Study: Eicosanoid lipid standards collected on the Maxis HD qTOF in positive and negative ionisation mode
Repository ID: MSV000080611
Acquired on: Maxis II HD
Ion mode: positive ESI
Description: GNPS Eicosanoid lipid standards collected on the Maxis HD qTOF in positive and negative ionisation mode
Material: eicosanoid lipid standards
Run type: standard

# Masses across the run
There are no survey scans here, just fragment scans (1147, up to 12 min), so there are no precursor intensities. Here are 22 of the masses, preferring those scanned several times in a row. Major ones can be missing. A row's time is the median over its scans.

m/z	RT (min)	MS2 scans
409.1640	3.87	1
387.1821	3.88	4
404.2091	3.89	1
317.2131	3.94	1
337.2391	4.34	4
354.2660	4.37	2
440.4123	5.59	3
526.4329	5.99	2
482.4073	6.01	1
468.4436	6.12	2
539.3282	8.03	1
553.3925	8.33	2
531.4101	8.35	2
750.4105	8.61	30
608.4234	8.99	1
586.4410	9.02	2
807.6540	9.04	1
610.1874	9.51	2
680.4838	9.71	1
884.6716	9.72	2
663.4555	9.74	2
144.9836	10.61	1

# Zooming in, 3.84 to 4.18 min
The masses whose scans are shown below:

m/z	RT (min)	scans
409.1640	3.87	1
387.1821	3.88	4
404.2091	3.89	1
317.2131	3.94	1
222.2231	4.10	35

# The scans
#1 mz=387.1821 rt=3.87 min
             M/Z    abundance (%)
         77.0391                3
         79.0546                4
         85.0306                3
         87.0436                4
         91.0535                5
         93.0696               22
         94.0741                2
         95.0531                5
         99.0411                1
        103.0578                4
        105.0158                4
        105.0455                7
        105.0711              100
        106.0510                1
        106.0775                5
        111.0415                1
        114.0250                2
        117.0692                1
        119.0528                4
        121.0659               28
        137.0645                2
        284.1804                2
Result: Likely formula C22H26O6 ([M+H]+, ion C22H27O6+).
Peak formulas, by exact mass:
79.0546 C6H7+
91.0535 C7H7+
93.0696 C7H9+
105.0711 C8H9+
121.0659 C8H9O+
Chance of each structure for C22H26O6 [M+H]+:
0.51 Cc1ccc(C2OC3COC(c4ccc(C)cc4)OC3C(C(O)CO)O2)cc1
0.05 Cc1ccc(C2OCC(C3OC(c4ccc(C)cc4)OC3C(O)CO)O2)cc1
0.04 Cc1ccc(C2OCC(C(O)C(O)C3COC(c4ccc(C)cc4)O3)O2)cc1
0.40 not listed

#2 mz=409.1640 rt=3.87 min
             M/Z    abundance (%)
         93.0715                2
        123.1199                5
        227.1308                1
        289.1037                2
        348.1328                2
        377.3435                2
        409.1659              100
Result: Comes out with scan 1, and together they fit one molecule, C22H26O6, as [M+H]+ there and [M+Na]+ here. That would make the ion C22H26NaO6+.

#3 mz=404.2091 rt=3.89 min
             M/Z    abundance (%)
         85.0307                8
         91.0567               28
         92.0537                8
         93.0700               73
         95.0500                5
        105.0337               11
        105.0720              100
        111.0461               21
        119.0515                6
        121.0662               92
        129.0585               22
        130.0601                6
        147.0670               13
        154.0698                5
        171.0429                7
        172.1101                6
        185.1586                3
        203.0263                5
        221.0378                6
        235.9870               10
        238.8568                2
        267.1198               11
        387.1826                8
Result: Comes out with scan 1, and the two masses fit one molecule, C22H26O6, as [M+H]+ there and [M+NH4]+ here. That would make the ion C22H30NO6+.
Peak formulas, by exact mass:
93.0700 C7H9+
95.0500 C6H7O+
105.0337 C7H5O+
105.0720 C8H9+
111.0461 C6H7O2+
119.0515 C8H7O+
121.0662 C8H9O+
147.0670 C6H11O4+
387.1826 C22H27O6+ (NH3 lost)

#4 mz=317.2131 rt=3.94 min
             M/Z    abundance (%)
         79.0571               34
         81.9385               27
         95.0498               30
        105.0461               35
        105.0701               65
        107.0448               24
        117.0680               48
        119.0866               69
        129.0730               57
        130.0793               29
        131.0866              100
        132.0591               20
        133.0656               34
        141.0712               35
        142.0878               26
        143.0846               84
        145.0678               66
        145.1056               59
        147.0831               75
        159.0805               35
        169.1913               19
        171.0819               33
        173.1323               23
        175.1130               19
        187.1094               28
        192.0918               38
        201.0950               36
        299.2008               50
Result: Likely formula C20H28O3 ([M+H]+, ion C20H29O3+).

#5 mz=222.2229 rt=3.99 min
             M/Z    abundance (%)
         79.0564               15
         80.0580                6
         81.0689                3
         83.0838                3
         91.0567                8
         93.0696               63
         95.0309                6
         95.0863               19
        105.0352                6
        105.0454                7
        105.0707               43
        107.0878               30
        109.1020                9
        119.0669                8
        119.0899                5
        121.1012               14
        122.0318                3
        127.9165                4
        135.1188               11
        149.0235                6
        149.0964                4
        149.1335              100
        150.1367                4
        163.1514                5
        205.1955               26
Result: Ion formula C15H28N+; adduct and structure open.
Peak formulas, by exact mass:
93.0696 C7H9+
95.0863 C7H11+
105.0707 C8H9+
107.0878 C8H11+
109.1020 C8H13+
121.1012 C9H13+
135.1188 C10H15+ (C5H13N lost)
149.1335 C11H17+ (C4H11N lost)
205.1955 C15H25+ (NH3 lost)

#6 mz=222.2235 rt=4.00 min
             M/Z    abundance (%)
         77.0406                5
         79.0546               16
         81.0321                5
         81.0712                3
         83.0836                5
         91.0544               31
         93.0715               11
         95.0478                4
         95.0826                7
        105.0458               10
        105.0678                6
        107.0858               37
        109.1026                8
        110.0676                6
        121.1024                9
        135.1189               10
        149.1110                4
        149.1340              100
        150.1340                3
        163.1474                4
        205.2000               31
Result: Ion formula C15H28N+; adduct and structure open.
Peak formulas, by exact mass:
77.0406 C6H5+
79.0546 C6H7+
91.0544 C7H7+
93.0715 C7H9+
107.0858 C8H11+
109.1026 C8H13+
121.1024 C9H13+
135.1189 C10H15+ (C5H13N lost)
149.1340 C11H17+ (C4H11N lost)

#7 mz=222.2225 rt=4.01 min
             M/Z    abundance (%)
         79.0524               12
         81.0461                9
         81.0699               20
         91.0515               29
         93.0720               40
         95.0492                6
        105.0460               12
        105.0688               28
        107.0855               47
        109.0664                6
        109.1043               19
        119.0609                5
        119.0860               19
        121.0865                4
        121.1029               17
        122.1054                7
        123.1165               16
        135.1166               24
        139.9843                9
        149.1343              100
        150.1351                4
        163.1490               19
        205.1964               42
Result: Ion formula C15H28N+; adduct and structure open.
Peak formulas, by exact mass:
81.0699 C6H9+
93.0720 C7H9+
107.0855 C8H11+
119.0860 C9H11+
121.1029 C9H13+
123.1165 C9H15+ (C6H13N lost)
135.1166 C10H15+ (C5H13N lost)
149.1343 C11H17+ (C4H11N lost)
163.1490 C12H19+ (C3H9N lost)
205.1964 C15H25+ (NH3 lost)

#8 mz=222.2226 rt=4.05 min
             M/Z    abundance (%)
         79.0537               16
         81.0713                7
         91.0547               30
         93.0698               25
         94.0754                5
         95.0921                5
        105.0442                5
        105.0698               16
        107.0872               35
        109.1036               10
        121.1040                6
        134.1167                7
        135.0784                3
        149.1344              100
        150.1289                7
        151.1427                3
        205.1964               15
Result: Ion formula C15H28N+; adduct and structure open.
Peak formulas, by exact mass:
79.0537 C6H7+
81.0713 C6H9+
91.0547 C7H7+
93.0698 C7H9+
105.0698 C8H9+
107.0872 C8H11+
149.1344 C11H17+ (C4H11N lost)
150.1289 C10H16N+ (C5H12 lost)
205.1964 C15H25+ (NH3 lost)

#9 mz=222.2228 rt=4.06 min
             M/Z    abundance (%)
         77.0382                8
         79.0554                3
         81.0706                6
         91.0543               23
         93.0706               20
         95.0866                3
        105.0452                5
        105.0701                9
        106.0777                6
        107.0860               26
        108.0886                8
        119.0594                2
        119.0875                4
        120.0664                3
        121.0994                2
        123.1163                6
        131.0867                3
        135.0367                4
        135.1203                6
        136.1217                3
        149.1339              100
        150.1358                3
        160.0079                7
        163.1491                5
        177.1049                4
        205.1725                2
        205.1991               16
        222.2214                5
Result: Ion formula C15H28N+; adduct and structure open.
Peak formulas, by exact mass:
77.0382 C6H5+
81.0706 C6H9+
91.0543 C7H7+
93.0706 C7H9+
105.0701 C8H9+
107.0860 C8H11+
123.1163 C9H15+ (C6H13N lost)
149.1339 C11H17+ (C4H11N lost)
163.1491 C12H19+ (C3H9N lost)
222.2214 C15H28N+ (precursor)

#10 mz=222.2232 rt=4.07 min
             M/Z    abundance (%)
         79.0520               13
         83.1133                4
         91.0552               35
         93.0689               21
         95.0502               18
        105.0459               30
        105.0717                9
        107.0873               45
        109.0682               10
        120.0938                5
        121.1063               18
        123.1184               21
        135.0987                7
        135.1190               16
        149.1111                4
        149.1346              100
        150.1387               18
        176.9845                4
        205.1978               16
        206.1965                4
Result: Ion formula C15H28N+; adduct and structure open.
Peak formulas, by exact mass:
91.0552 C7H7+
93.0689 C7H9+
105.0717 C8H9+
107.0873 C8H11+
123.1184 C9H15+ (C6H13N lost)
135.1190 C10H15+ (C5H13N lost)
149.1346 C11H17+ (C4H11N lost)
205.1978 C15H25+ (NH3 lost)

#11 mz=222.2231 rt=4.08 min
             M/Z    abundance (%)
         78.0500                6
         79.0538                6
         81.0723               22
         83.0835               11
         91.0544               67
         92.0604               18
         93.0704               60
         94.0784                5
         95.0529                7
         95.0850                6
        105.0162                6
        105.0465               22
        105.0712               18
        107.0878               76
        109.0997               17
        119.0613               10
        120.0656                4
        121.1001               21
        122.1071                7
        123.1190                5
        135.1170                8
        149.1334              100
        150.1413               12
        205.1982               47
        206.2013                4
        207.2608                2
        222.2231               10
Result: Ion formula C15H28N+; adduct and structure open.
Peak formulas, by exact mass:
79.0538 C6H7+
91.0544 C7H7+
93.0704 C7H9+
95.0850 C7H11+
105.0712 C8H9+
107.0878 C8H11+
123.1190 C9H15+ (C6H13N lost)
135.1170 C10H15+ (C5H13N lost)
149.1334 C11H17+ (C4H11N lost)
205.1982 C15H25+ (NH3 lost)
222.2231 C15H28N+ (precursor)

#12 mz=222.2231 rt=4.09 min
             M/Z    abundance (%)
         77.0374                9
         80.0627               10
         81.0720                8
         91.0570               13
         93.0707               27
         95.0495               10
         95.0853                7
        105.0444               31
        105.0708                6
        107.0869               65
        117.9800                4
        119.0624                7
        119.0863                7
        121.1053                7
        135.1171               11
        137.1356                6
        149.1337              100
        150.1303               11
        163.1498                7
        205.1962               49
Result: Ion formula C15H28N+; adduct and structure open.
Peak formulas, by exact mass:
77.0374 C6H5+
81.0720 C6H9+
93.0707 C7H9+
95.0853 C7H11+
105.0708 C8H9+
107.0869 C8H11+
119.0863 C9H11+
135.1171 C10H15+ (C5H13N lost)
149.1337 C11H17+ (C4H11N lost)
150.1303 C10H16N+ (C5H12 lost)
163.1498 C12H19+ (C3H9N lost)
205.1962 C15H25+ (NH3 lost)
Chance of each structure for C15H27N [M+H]+:
0.06 CC1CCC(C(C)C)C2CC(C)(N)CC=C12
0.04 CC1=CC2C(C(C)C)CCC(C)C2(N)CC1
0.04 CC(=CC=CC(C)C)C1CCC(C)(N)CC1
0.03 4,4,8-trimethyltricyclo[6.3.1.02,5]dodecan-1-amine, CC12CCCC(N)(C1)C1CC(C)(C)C1CC2
0.03 halichonadin F, CC1CCC2C1C1C(CCC2(C)N)C1(C)C
0.80 not listed

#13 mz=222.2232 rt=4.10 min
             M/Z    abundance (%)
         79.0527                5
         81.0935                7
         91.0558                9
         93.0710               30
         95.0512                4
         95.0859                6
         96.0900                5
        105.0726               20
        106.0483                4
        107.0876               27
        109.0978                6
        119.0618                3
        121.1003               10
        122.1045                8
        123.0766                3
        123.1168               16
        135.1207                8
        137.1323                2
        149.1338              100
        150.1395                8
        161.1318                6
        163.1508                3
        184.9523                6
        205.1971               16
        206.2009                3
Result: Ion formula C15H28N+; adduct and structure open.
Peak formulas, by exact mass:
91.0558 C7H7+
93.0710 C7H9+
95.0859 C7H11+
107.0876 C8H11+
121.1003 C9H13+
123.1168 C9H15+ (C6H13N lost)
149.1338 C11H17+ (C4H11N lost)
205.1971 C15H25+ (NH3 lost)

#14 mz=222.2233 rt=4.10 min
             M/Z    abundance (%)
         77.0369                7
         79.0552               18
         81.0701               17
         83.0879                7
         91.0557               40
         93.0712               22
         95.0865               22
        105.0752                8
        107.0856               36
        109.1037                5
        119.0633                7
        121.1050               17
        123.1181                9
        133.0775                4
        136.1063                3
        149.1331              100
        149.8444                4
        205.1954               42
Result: Ion formula C15H28N+; adduct and structure open.
Peak formulas, by exact mass:
79.0552 C6H7+
81.0701 C6H9+
91.0557 C7H7+
93.0712 C7H9+
95.0865 C7H11+
107.0856 C8H11+
123.1181 C9H15+ (C6H13N lost)
149.1331 C11H17+ (C4H11N lost)
205.1954 C15H25+ (NH3 lost)

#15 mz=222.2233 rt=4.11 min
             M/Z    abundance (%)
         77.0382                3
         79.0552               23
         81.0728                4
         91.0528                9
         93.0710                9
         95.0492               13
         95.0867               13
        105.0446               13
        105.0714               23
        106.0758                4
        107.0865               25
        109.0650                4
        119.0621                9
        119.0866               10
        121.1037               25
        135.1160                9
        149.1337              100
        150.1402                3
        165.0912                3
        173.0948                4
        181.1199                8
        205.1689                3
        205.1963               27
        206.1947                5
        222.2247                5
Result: Ion formula C15H28N+; adduct and structure open.
Peak formulas, by exact mass:
79.0552 C6H7+
93.0710 C7H9+
95.0867 C7H11+
105.0714 C8H9+
107.0865 C8H11+
119.0866 C9H11+
149.1337 C11H17+ (C4H11N lost)
205.1963 C15H25+ (NH3 lost)
222.2247 C15H28N+ (precursor)

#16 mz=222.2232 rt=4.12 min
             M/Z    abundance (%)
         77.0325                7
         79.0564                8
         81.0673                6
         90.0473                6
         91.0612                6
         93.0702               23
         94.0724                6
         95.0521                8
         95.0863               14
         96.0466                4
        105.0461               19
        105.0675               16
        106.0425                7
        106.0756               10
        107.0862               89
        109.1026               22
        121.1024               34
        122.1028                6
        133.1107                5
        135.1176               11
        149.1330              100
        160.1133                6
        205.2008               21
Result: Ion formula C15H28N+; adduct and structure open.
Peak formulas, by exact mass:
79.0564 C6H7+
93.0702 C7H9+
95.0863 C7H11+
107.0862 C8H11+
109.1026 C8H13+
121.1024 C9H13+
135.1176 C10H15+ (C5H13N lost)
149.1330 C11H17+ (C4H11N lost)

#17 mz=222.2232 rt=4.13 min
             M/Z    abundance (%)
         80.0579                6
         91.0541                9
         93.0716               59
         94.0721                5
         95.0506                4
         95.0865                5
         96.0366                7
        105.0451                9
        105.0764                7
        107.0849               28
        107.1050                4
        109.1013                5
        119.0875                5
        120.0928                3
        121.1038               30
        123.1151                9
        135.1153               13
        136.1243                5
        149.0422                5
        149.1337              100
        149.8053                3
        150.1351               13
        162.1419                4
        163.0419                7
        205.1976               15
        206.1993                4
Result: Ion formula C15H28N+; adduct and structure open.
Peak formulas, by exact mass:
91.0541 C7H7+
93.0716 C7H9+
95.0865 C7H11+
107.0849 C8H11+
109.1013 C8H13+
119.0875 C9H11+
149.1337 C11H17+ (C4H11N lost)
205.1976 C15H25+ (NH3 lost)

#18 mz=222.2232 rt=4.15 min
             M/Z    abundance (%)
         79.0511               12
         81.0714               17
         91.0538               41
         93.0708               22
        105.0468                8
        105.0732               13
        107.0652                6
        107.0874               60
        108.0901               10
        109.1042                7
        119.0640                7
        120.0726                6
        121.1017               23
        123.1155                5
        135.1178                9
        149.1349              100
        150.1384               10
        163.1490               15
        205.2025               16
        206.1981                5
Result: Ion formula C15H28N+; adduct and structure open.
Peak formulas, by exact mass:
81.0714 C6H9+
91.0538 C7H7+
93.0708 C7H9+
107.0874 C8H11+
121.1017 C9H13+
135.1178 C10H15+ (C5H13N lost)
149.1349 C11H17+ (C4H11N lost)
163.1490 C12H19+ (C3H9N lost)

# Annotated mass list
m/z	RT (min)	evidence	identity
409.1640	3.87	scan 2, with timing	probably [M+Na]+ of the molecule that gives 387.1821 (C22H26O6)
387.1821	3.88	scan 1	probably C22H26O6 [M+H]+
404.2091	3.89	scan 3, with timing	probably [M+NH4]+ of the molecule that gives 387.1821 (C22H26O6)
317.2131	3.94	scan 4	probably C20H28O3 [M+H]+
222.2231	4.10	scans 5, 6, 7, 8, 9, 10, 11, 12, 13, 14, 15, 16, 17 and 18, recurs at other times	C15H28N+ (perhaps background, or a peak's tail)

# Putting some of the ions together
- At 3.88 min, 3 masses probably come from one molecule, C22H26O6: 387.1821 [M+H]+, 409.1640 [M+Na]+ and 404.2091 [M+NH4]+.